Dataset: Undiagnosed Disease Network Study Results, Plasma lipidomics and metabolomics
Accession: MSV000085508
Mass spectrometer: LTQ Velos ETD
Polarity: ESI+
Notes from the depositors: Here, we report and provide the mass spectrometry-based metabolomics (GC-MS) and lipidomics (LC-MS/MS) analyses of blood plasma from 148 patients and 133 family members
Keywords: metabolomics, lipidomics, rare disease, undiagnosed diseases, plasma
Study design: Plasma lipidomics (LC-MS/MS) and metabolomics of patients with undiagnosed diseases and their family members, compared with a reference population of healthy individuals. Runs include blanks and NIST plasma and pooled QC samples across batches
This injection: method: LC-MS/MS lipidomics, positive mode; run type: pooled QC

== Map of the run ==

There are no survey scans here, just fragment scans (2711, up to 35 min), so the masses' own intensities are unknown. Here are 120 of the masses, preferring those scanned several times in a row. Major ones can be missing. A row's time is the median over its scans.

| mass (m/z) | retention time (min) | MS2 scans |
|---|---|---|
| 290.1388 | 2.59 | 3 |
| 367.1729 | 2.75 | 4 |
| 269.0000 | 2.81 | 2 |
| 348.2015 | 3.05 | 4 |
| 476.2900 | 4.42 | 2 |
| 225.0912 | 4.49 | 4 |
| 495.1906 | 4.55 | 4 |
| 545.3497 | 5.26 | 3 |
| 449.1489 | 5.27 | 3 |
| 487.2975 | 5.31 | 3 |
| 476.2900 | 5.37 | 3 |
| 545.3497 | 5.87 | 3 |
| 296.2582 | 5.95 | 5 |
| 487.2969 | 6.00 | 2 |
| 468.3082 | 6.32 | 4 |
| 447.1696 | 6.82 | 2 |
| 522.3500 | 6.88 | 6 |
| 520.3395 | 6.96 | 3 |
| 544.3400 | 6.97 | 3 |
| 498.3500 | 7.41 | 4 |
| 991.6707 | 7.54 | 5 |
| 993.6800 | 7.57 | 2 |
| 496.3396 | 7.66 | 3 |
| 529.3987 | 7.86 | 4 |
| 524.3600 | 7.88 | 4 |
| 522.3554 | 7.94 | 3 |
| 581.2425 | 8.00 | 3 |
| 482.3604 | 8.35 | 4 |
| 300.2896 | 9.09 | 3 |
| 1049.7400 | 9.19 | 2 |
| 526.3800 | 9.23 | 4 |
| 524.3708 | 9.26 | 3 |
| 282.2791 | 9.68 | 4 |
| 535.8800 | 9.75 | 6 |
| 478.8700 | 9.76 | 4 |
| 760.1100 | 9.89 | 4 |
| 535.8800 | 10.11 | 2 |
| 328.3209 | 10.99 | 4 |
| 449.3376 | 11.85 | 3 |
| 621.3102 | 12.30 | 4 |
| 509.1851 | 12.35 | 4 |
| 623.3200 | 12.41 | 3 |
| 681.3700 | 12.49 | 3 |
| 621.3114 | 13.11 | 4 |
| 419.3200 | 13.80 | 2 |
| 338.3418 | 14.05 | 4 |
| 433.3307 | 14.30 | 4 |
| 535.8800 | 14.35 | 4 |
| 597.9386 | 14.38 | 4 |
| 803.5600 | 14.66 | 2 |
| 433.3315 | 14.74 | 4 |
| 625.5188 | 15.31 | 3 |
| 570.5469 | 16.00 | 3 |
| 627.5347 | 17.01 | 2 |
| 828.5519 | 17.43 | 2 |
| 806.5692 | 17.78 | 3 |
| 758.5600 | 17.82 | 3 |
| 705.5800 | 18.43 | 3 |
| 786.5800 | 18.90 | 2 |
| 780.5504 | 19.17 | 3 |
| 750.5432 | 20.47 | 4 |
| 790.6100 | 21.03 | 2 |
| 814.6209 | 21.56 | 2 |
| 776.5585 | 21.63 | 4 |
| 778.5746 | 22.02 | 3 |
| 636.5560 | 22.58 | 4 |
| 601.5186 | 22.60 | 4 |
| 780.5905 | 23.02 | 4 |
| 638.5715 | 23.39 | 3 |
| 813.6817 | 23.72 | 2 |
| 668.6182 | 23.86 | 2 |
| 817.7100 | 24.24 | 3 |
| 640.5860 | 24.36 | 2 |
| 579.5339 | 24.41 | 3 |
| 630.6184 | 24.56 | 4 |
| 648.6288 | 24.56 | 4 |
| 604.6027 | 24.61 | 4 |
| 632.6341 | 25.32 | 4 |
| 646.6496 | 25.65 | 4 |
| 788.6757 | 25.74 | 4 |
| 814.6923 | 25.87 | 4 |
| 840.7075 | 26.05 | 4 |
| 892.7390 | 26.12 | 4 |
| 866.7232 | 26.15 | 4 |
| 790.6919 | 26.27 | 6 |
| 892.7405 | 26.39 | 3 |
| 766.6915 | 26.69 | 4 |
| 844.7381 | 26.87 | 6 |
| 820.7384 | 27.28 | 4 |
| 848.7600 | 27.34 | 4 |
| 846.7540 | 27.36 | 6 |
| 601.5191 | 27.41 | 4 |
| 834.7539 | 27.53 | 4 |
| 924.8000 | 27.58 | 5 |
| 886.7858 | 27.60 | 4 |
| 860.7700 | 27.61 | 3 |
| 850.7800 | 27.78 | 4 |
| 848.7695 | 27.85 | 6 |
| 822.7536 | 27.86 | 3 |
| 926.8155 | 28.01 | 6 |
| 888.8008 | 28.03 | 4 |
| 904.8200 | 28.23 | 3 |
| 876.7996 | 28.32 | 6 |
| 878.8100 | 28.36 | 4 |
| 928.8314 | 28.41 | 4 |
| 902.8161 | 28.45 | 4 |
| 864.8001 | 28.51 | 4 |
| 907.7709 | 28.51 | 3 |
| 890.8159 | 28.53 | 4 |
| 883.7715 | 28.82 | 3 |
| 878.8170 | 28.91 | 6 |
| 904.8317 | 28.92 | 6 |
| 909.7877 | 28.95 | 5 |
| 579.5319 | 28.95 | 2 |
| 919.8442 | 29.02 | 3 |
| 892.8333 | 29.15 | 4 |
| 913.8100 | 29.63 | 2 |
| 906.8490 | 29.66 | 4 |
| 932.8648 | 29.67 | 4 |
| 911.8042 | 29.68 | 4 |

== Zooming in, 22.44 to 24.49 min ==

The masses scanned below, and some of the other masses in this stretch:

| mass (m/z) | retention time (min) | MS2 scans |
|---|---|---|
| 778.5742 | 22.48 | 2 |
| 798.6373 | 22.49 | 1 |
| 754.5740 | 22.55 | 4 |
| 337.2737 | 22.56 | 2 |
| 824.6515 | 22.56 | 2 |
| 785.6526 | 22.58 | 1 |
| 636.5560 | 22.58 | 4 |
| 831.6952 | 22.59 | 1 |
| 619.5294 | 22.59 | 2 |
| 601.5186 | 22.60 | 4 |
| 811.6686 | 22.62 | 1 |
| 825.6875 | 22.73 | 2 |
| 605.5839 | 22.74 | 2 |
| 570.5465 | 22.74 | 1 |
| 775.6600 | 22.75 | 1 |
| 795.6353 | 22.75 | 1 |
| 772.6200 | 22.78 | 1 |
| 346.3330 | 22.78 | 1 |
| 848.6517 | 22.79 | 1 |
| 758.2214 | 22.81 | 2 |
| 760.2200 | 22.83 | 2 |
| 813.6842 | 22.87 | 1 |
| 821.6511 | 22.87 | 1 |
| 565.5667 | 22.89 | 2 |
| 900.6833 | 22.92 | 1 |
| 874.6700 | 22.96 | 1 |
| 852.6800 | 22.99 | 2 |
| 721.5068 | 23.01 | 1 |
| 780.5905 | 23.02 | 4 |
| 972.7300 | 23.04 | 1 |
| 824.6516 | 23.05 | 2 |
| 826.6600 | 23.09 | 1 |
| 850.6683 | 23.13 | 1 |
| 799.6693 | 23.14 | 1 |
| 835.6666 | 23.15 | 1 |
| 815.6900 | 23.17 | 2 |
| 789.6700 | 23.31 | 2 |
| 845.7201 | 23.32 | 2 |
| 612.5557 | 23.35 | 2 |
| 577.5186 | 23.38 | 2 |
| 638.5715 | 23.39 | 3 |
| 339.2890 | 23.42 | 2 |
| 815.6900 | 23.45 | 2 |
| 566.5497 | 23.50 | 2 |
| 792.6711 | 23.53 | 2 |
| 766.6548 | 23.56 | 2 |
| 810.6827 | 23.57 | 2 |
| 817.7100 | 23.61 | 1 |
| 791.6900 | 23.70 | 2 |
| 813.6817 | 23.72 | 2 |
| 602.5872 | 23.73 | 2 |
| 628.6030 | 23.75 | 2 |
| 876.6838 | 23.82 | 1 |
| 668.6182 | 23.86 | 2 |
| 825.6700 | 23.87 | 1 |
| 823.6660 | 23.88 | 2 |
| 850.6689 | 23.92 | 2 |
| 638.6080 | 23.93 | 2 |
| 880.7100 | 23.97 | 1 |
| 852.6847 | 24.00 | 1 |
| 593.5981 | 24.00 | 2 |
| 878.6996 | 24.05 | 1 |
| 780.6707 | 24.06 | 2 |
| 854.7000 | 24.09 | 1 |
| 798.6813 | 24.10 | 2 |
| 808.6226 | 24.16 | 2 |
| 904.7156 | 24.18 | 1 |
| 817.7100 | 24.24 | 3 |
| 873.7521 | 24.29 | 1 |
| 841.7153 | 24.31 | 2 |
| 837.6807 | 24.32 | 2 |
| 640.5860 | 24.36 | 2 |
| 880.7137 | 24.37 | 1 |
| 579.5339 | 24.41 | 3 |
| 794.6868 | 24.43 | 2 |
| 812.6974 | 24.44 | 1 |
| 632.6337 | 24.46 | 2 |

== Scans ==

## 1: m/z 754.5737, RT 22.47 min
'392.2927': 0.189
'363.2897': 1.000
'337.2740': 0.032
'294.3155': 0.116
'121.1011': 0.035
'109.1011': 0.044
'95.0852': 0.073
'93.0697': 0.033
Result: Ion formula C43H81NO7P+; adduct and structure open. Likely class: Glycerophospholipids.
Annotated peaks:
95.0852 = C7H11+
109.1011 = C8H13+
294.3155 = C20H40N+
363.2897 = C23H39O3+
392.2927 = C20H43NO4P+

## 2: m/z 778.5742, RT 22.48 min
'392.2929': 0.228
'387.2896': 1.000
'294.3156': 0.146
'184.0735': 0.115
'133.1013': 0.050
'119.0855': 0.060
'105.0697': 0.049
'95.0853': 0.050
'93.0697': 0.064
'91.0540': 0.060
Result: Ion formula C45H81NO7P+; adduct and structure open. Likely class: Glycerophospholipids.
Annotated peaks:
91.0540 = C7H7+
93.0697 = C7H9+
95.0853 = C7H11+
105.0697 = C8H9+
119.0855 = C9H11+
133.1013 = C10H13+
184.0735 = C5H15NO4P+
294.3156 = C20H40N+
387.2896 = C25H39O3+
392.2929 = C20H43NO4P+

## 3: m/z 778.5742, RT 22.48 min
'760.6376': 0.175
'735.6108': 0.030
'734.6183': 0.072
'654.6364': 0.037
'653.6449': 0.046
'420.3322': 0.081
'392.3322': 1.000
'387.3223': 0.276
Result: Ion formula C45H81NO7P+; adduct and structure open. Likely class: Glycerophospholipids. A better scan would help confirm this.
Annotated peaks:
392.3322 = C28H42N+

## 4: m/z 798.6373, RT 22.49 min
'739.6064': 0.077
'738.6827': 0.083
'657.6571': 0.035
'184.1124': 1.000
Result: A weak lead: PC 38:1, C46H90NO8P, [M+H-H2O]+. A better scan would help confirm this.
Annotated peaks:
184.1124 = C13H14N+

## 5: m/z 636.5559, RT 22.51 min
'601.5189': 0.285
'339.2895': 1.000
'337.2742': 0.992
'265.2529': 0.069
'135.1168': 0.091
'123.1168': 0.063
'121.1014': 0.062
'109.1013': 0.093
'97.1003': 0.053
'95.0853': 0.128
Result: The fragments point to diacylglycerol: DG 18:1_18:2, C39H70O5, [M+NH4]+.
Annotated peaks:
95.0853 = C7H11+
97.1003 = C7H13+
109.1013 = C8H13+
121.1014 = C9H13+
123.1168 = C9H15+
135.1168 = C10H15+
265.2529 = C18H33O+
337.2742 = C21H37O3+
339.2895 = C21H39O3+
601.5189 = C39H69O4+

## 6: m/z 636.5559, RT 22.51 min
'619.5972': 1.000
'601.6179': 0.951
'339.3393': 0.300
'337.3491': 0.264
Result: Likely inorganic or metal-containing ion.

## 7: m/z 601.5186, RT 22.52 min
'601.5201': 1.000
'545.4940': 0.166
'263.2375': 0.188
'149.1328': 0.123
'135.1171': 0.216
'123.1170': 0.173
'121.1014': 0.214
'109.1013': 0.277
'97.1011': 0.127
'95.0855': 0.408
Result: Appears at about the same time as scan 5, and the two masses fit one molecule, C39H70O5, as [M+NH4]+ there and [M+H-H2O]+ here. The ion is then C39H69O4+.
Annotated peaks:
95.0855 = C7H11+
97.1011 = C7H13+
109.1013 = C8H13+
121.1014 = C9H13+
123.1170 = C9H15+
135.1171 = C10H15+
149.1328 = C11H17+
263.2375 = C18H31O+
545.4940 = C36H65O3+
601.5201 = C39H69O4+ precursor

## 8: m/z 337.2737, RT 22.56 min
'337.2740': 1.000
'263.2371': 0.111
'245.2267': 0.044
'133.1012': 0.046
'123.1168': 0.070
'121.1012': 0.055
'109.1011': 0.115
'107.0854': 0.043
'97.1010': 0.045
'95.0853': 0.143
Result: Ion formula C21H37O3+; adduct and structure open.
Annotated peaks:
95.0853 = C7H11+
97.1010 = C7H13+
107.0854 = C8H11+
109.1011 = C8H13+
121.1012 = C9H13+
123.1168 = C9H15+
133.1012 = C10H13+
245.2267 = C18H29+
263.2371 = C18H31O+
337.2740 = C21H37O3+ precursor

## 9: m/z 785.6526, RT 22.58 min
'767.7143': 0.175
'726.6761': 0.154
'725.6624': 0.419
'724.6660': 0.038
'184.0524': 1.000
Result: Probably SM 40:2;O2, C45H89N2O6P, as [M+H]+. A better scan would help confirm this.

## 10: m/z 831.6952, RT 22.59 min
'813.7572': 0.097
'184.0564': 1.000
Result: Tentative composition C47H96N2O7P+. A better scan would help confirm this.

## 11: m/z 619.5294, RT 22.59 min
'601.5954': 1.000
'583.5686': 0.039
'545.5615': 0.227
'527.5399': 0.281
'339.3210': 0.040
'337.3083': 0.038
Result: Comes out with scan 5, and together they fit one molecule, C39H70O5, as [M+NH4]+ there and [M+H]+ here. Without that clue: Likely inorganic or metal-containing ion.

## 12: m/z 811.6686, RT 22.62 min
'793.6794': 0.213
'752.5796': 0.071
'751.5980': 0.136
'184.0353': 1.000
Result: Tentative composition C47H92N2O6P+. A better scan would help confirm this.

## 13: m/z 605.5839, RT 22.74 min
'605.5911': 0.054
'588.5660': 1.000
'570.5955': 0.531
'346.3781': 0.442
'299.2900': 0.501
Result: Likely inorganic or metal-containing ion. A better scan would help confirm this.

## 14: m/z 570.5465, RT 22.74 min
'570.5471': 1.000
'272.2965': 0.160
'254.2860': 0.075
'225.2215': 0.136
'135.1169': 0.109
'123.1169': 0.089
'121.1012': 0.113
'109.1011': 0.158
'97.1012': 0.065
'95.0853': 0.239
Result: Low-mass fragments fit 135.1169 C10H15+, 123.1169 C9H15+, 121.1012 C9H13+, 109.1011 C8H13+, 97.1012 C7H13+, 95.0853 C7H11+.

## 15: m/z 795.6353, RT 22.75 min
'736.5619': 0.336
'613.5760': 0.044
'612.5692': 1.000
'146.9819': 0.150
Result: C44H89N2NaO6P+; most likely C44H89N2O6P as [M+Na]+. No structure assigned. Likely class: Sphingolipids.
Annotated peaks:
146.9819 = C2H5NaO4P+
612.5692 = C39H75NNaO2+
736.5619 = C41H80NNaO6P+

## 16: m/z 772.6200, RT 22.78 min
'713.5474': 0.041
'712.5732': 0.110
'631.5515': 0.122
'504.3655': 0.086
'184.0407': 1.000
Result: Tentative composition C44H87NO7P+. A better scan would help confirm this.

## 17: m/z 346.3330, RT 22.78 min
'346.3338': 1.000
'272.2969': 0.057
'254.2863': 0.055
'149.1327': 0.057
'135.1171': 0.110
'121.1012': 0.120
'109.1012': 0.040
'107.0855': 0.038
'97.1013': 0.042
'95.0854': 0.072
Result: Low-mass fragments fit 135.1171 C10H15+, 121.1012 C9H13+, 109.1012 C8H13+, 107.0855 C8H11+, 97.1013 C7H13+, 95.0854 C7H11+.

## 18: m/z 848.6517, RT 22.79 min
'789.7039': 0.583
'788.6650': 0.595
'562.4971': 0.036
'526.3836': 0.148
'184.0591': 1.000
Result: Tentative composition C50H91NO7P+. A better scan would help confirm this.

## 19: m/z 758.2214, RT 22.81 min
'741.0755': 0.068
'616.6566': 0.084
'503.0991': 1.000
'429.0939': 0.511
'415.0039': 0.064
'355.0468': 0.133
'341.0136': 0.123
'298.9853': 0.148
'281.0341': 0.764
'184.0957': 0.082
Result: Likely siloxane background ion. A better scan would help confirm this.

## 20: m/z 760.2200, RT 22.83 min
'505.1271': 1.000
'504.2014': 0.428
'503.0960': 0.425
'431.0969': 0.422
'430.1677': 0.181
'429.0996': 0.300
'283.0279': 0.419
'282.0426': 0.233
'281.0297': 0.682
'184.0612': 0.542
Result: Likely siloxane background ion. A better scan would help confirm this.

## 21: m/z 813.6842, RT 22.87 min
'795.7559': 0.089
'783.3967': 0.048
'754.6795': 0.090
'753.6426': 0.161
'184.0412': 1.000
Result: Tentative composition C47H94N2O6P+. A better scan would help confirm this.

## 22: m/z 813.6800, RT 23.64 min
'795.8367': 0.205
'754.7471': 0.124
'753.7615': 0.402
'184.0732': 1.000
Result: Level 3: SM 42:2;O2 | C47H93N2O6P | [M+H]+.
Annotated peaks:
184.0732 = C5H15NO4P+

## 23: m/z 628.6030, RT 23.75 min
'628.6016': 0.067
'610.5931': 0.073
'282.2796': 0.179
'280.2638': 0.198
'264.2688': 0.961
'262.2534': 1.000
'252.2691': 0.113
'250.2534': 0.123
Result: Fragments are those of a ceramide. Mass fits Cer 42:3;O2, C42H79NO3, as [M+H-H2O]+.
Annotated peaks:
250.2534 = C17H32N+
252.2691 = C17H34N+
262.2534 = C18H32N+
264.2688 = C18H34N+
280.2638 = C18H34NO+
282.2796 = C18H36NO+
610.5931 = C42H76NO+
628.6016 = C42H78NO2+ precursor

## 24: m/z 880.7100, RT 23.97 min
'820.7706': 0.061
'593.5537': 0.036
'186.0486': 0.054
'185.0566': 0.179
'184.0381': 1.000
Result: Tentative composition C52H97NO7P+. What was isolated is the M+2 isotope of that ion.

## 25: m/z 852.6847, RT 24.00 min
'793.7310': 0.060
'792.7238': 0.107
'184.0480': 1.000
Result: Tentative composition C50H95NO7P+. A better scan would help confirm this.

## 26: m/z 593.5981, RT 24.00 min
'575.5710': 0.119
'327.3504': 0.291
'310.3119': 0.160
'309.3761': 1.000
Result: Tentative composition C38H77N2O2+. A better scan would help confirm this. Much of the strong signal is not assigned to this ion.

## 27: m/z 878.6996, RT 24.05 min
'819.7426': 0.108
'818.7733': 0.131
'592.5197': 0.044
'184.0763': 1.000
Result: Probably PC O-44:5, C52H96NO7P, as [M+H]+.
Annotated peaks:
184.0763 = C12H10NO+

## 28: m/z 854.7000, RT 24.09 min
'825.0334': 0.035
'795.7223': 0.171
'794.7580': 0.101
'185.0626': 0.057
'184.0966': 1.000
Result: Tentative composition C50H97NO7P+. A better scan would help confirm this.
Annotated peaks:
184.0966 = C9H14NO3+

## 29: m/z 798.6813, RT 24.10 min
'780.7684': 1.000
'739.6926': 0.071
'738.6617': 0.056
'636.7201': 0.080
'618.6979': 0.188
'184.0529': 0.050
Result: Ion formula C47H92NO8+; adduct and structure open. A better scan would help confirm this.

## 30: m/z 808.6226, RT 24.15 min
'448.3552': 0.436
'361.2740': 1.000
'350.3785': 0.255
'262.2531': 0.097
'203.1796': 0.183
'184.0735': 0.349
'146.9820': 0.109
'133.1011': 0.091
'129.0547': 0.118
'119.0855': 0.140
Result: Ion formula C47H87NO7P+; adduct and structure open. Likely class: Glycerophospholipids.
Annotated peaks:
119.0855 = C9H11+
129.0547 = C6H9O3+
133.1011 = C10H13+
184.0735 = C5H15NO4P+
203.1796 = C15H23+
262.2531 = C18H32N+
350.3785 = C24H48N+
361.2740 = C23H37O3+
448.3552 = C24H51NO4P+

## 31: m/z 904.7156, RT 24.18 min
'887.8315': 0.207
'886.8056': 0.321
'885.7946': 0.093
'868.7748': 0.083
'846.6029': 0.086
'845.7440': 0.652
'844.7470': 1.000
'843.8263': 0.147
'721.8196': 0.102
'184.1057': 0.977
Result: Tentative composition C54H99NO7P+. A better scan would help confirm this.

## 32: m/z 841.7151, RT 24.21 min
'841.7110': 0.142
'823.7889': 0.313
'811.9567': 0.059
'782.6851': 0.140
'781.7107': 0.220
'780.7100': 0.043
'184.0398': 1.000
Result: Probably SM 44:2;O2, C49H97N2O6P, as [M+H]+. A better scan would help confirm this.
Annotated peaks:
184.0398 = C11H6NO2+
841.7110 = C49H98N2O6P+ precursor

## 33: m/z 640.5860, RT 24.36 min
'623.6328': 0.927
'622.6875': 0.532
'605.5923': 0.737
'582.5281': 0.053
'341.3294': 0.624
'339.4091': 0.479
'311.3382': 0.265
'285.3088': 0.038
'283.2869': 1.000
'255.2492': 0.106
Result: Tentative composition C39H78NO5+.

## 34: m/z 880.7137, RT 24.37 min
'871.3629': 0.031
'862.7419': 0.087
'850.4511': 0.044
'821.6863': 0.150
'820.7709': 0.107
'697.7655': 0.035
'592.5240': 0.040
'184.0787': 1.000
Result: Ion formula C52H99NO7P+; adduct and structure open. Much of the strong signal is not assigned to this ion.

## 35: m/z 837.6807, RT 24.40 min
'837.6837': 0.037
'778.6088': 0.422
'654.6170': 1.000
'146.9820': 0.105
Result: Probably SM 42:1;O2, C47H95N2O6P, as [M+Na]+.
Annotated peaks:
146.9820 = C2H5NaO4P+
778.6088 = C44H86NNaO6P+
837.6837 = C47H95N2NaO6P+ precursor

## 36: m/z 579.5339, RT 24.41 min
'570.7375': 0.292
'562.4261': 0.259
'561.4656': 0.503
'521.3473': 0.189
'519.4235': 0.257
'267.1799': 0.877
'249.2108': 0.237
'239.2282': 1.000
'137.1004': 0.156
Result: Ion formula C37H71O4+; adduct and structure open. A better scan would help confirm this.

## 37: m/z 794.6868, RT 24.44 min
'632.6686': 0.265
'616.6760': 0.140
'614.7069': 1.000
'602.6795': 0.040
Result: Ion formula C48H92NO7+; adduct and structure open. A better scan would help confirm this. Much of the strong signal is not assigned to this ion.

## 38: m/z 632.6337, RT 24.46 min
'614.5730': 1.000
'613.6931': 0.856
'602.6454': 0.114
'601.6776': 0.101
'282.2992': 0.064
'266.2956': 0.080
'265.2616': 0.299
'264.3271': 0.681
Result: Ion formula C42H82NO2+; adduct and structure open. A better scan would help confirm this. Much of the strong signal is not assigned to this ion.

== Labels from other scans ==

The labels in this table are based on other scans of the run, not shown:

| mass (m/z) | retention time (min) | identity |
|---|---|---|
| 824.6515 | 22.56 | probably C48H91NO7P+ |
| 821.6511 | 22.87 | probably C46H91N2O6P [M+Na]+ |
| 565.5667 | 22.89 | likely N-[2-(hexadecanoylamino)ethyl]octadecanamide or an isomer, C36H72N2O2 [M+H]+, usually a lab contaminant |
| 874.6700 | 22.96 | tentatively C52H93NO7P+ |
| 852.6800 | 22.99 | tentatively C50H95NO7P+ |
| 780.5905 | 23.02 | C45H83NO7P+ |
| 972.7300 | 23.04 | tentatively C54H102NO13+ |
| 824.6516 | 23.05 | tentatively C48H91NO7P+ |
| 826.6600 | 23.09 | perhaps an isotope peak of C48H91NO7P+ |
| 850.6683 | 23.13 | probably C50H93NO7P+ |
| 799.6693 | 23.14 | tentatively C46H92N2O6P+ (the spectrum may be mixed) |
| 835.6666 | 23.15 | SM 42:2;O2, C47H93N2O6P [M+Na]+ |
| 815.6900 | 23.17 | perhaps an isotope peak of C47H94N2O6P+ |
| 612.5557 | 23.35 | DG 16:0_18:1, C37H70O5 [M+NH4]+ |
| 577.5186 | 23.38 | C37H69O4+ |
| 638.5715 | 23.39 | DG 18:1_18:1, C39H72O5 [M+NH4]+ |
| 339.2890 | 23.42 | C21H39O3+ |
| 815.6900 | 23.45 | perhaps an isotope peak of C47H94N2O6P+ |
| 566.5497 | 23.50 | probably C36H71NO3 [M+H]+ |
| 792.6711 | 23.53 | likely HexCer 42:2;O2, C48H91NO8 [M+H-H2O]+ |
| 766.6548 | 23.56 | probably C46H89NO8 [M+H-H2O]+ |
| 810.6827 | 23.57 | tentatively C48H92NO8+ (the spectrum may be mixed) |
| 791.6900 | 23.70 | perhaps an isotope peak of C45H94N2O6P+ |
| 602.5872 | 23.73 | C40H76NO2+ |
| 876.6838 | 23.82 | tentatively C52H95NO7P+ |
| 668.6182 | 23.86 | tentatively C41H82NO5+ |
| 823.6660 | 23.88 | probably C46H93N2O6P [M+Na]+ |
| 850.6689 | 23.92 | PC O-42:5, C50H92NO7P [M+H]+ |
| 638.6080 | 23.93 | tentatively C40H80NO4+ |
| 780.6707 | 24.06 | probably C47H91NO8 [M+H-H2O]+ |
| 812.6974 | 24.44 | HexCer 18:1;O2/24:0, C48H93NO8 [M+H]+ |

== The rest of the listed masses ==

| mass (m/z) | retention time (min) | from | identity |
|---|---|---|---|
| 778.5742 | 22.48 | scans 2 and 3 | C45H81NO7P+ |
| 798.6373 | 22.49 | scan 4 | tentatively PC 38:1, C46H90NO8P [M+H-H2O]+ |
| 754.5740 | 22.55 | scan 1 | C43H81NO7P+ |
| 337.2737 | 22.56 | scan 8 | C21H37O3+ |
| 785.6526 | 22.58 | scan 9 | likely SM 40:2;O2, C45H89N2O6P [M+H]+ |
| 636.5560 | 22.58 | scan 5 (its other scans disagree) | DG 18:1_18:2, C39H70O5 [M+NH4]+ |
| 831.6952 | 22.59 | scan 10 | tentatively C47H96N2O7P+ |
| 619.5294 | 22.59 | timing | probably [M+H]+ of the molecule that gives 636.5560 (DG 18:1_18:2) |
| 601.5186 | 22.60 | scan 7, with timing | probably [M+H-H2O]+ of the molecule that gives 636.5560 (DG 18:1_18:2) |
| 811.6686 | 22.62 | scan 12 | tentatively C47H92N2O6P+ |
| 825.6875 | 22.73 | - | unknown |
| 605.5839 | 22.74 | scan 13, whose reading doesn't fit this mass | unknown |
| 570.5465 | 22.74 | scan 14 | unknown |
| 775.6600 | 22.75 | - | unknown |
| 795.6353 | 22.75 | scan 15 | probably C44H89N2O6P [M+Na]+ |
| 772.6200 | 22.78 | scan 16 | tentatively C44H87NO7P+ |
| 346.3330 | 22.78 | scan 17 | unknown |
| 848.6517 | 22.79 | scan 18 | tentatively C50H91NO7P+ |
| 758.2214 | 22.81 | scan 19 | probably a siloxane background ion |
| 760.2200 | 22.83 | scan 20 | probably a siloxane background ion |
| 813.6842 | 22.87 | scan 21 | tentatively C47H94N2O6P+ |
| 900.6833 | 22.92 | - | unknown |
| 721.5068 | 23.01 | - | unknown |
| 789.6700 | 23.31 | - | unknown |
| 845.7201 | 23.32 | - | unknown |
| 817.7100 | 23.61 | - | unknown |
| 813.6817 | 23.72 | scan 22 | SM 42:2;O2, C47H93N2O6P [M+H]+ |
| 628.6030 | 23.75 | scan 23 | Cer 42:3;O2, C42H79NO3 [M+H-H2O]+ |
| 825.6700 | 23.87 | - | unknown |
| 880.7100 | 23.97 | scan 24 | perhaps an isotope peak of C52H97NO7P+ |
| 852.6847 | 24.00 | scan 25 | tentatively C50H95NO7P+ |
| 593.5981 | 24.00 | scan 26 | tentatively C38H77N2O2+ (the spectrum may be mixed) |
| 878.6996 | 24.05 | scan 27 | likely PC O-44:5, C52H96NO7P [M+H]+ |
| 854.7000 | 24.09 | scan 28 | tentatively C50H97NO7P+ |
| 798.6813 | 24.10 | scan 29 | probably C47H92NO8+ |
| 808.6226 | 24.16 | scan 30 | C47H87NO7P+ |
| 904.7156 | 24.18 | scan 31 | tentatively C54H99NO7P+ |
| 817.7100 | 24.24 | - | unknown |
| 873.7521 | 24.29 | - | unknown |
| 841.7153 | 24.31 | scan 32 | likely SM 44:2;O2, C49H97N2O6P [M+H]+ |
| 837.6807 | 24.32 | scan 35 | likely SM 42:1;O2, C47H95N2O6P [M+Na]+ |
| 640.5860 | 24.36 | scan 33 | tentatively C39H78NO5+ |
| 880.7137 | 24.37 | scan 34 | probably C52H99NO7P+ (the spectrum may be mixed) |
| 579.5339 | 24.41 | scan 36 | probably C37H71O4+ |
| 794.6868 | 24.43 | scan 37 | probably C48H92NO7+ (the spectrum may be mixed) |
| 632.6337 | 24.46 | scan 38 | probably C42H82NO2+ (the spectrum may be mixed) |

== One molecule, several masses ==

- At 22.58 min, 3 masses probably come from one molecule, DG 18:1_18:2 (C39H70O5): 636.5560 [M+NH4]+, 619.5294 [M+H]+ and 601.5186 [M+H-H2O]+.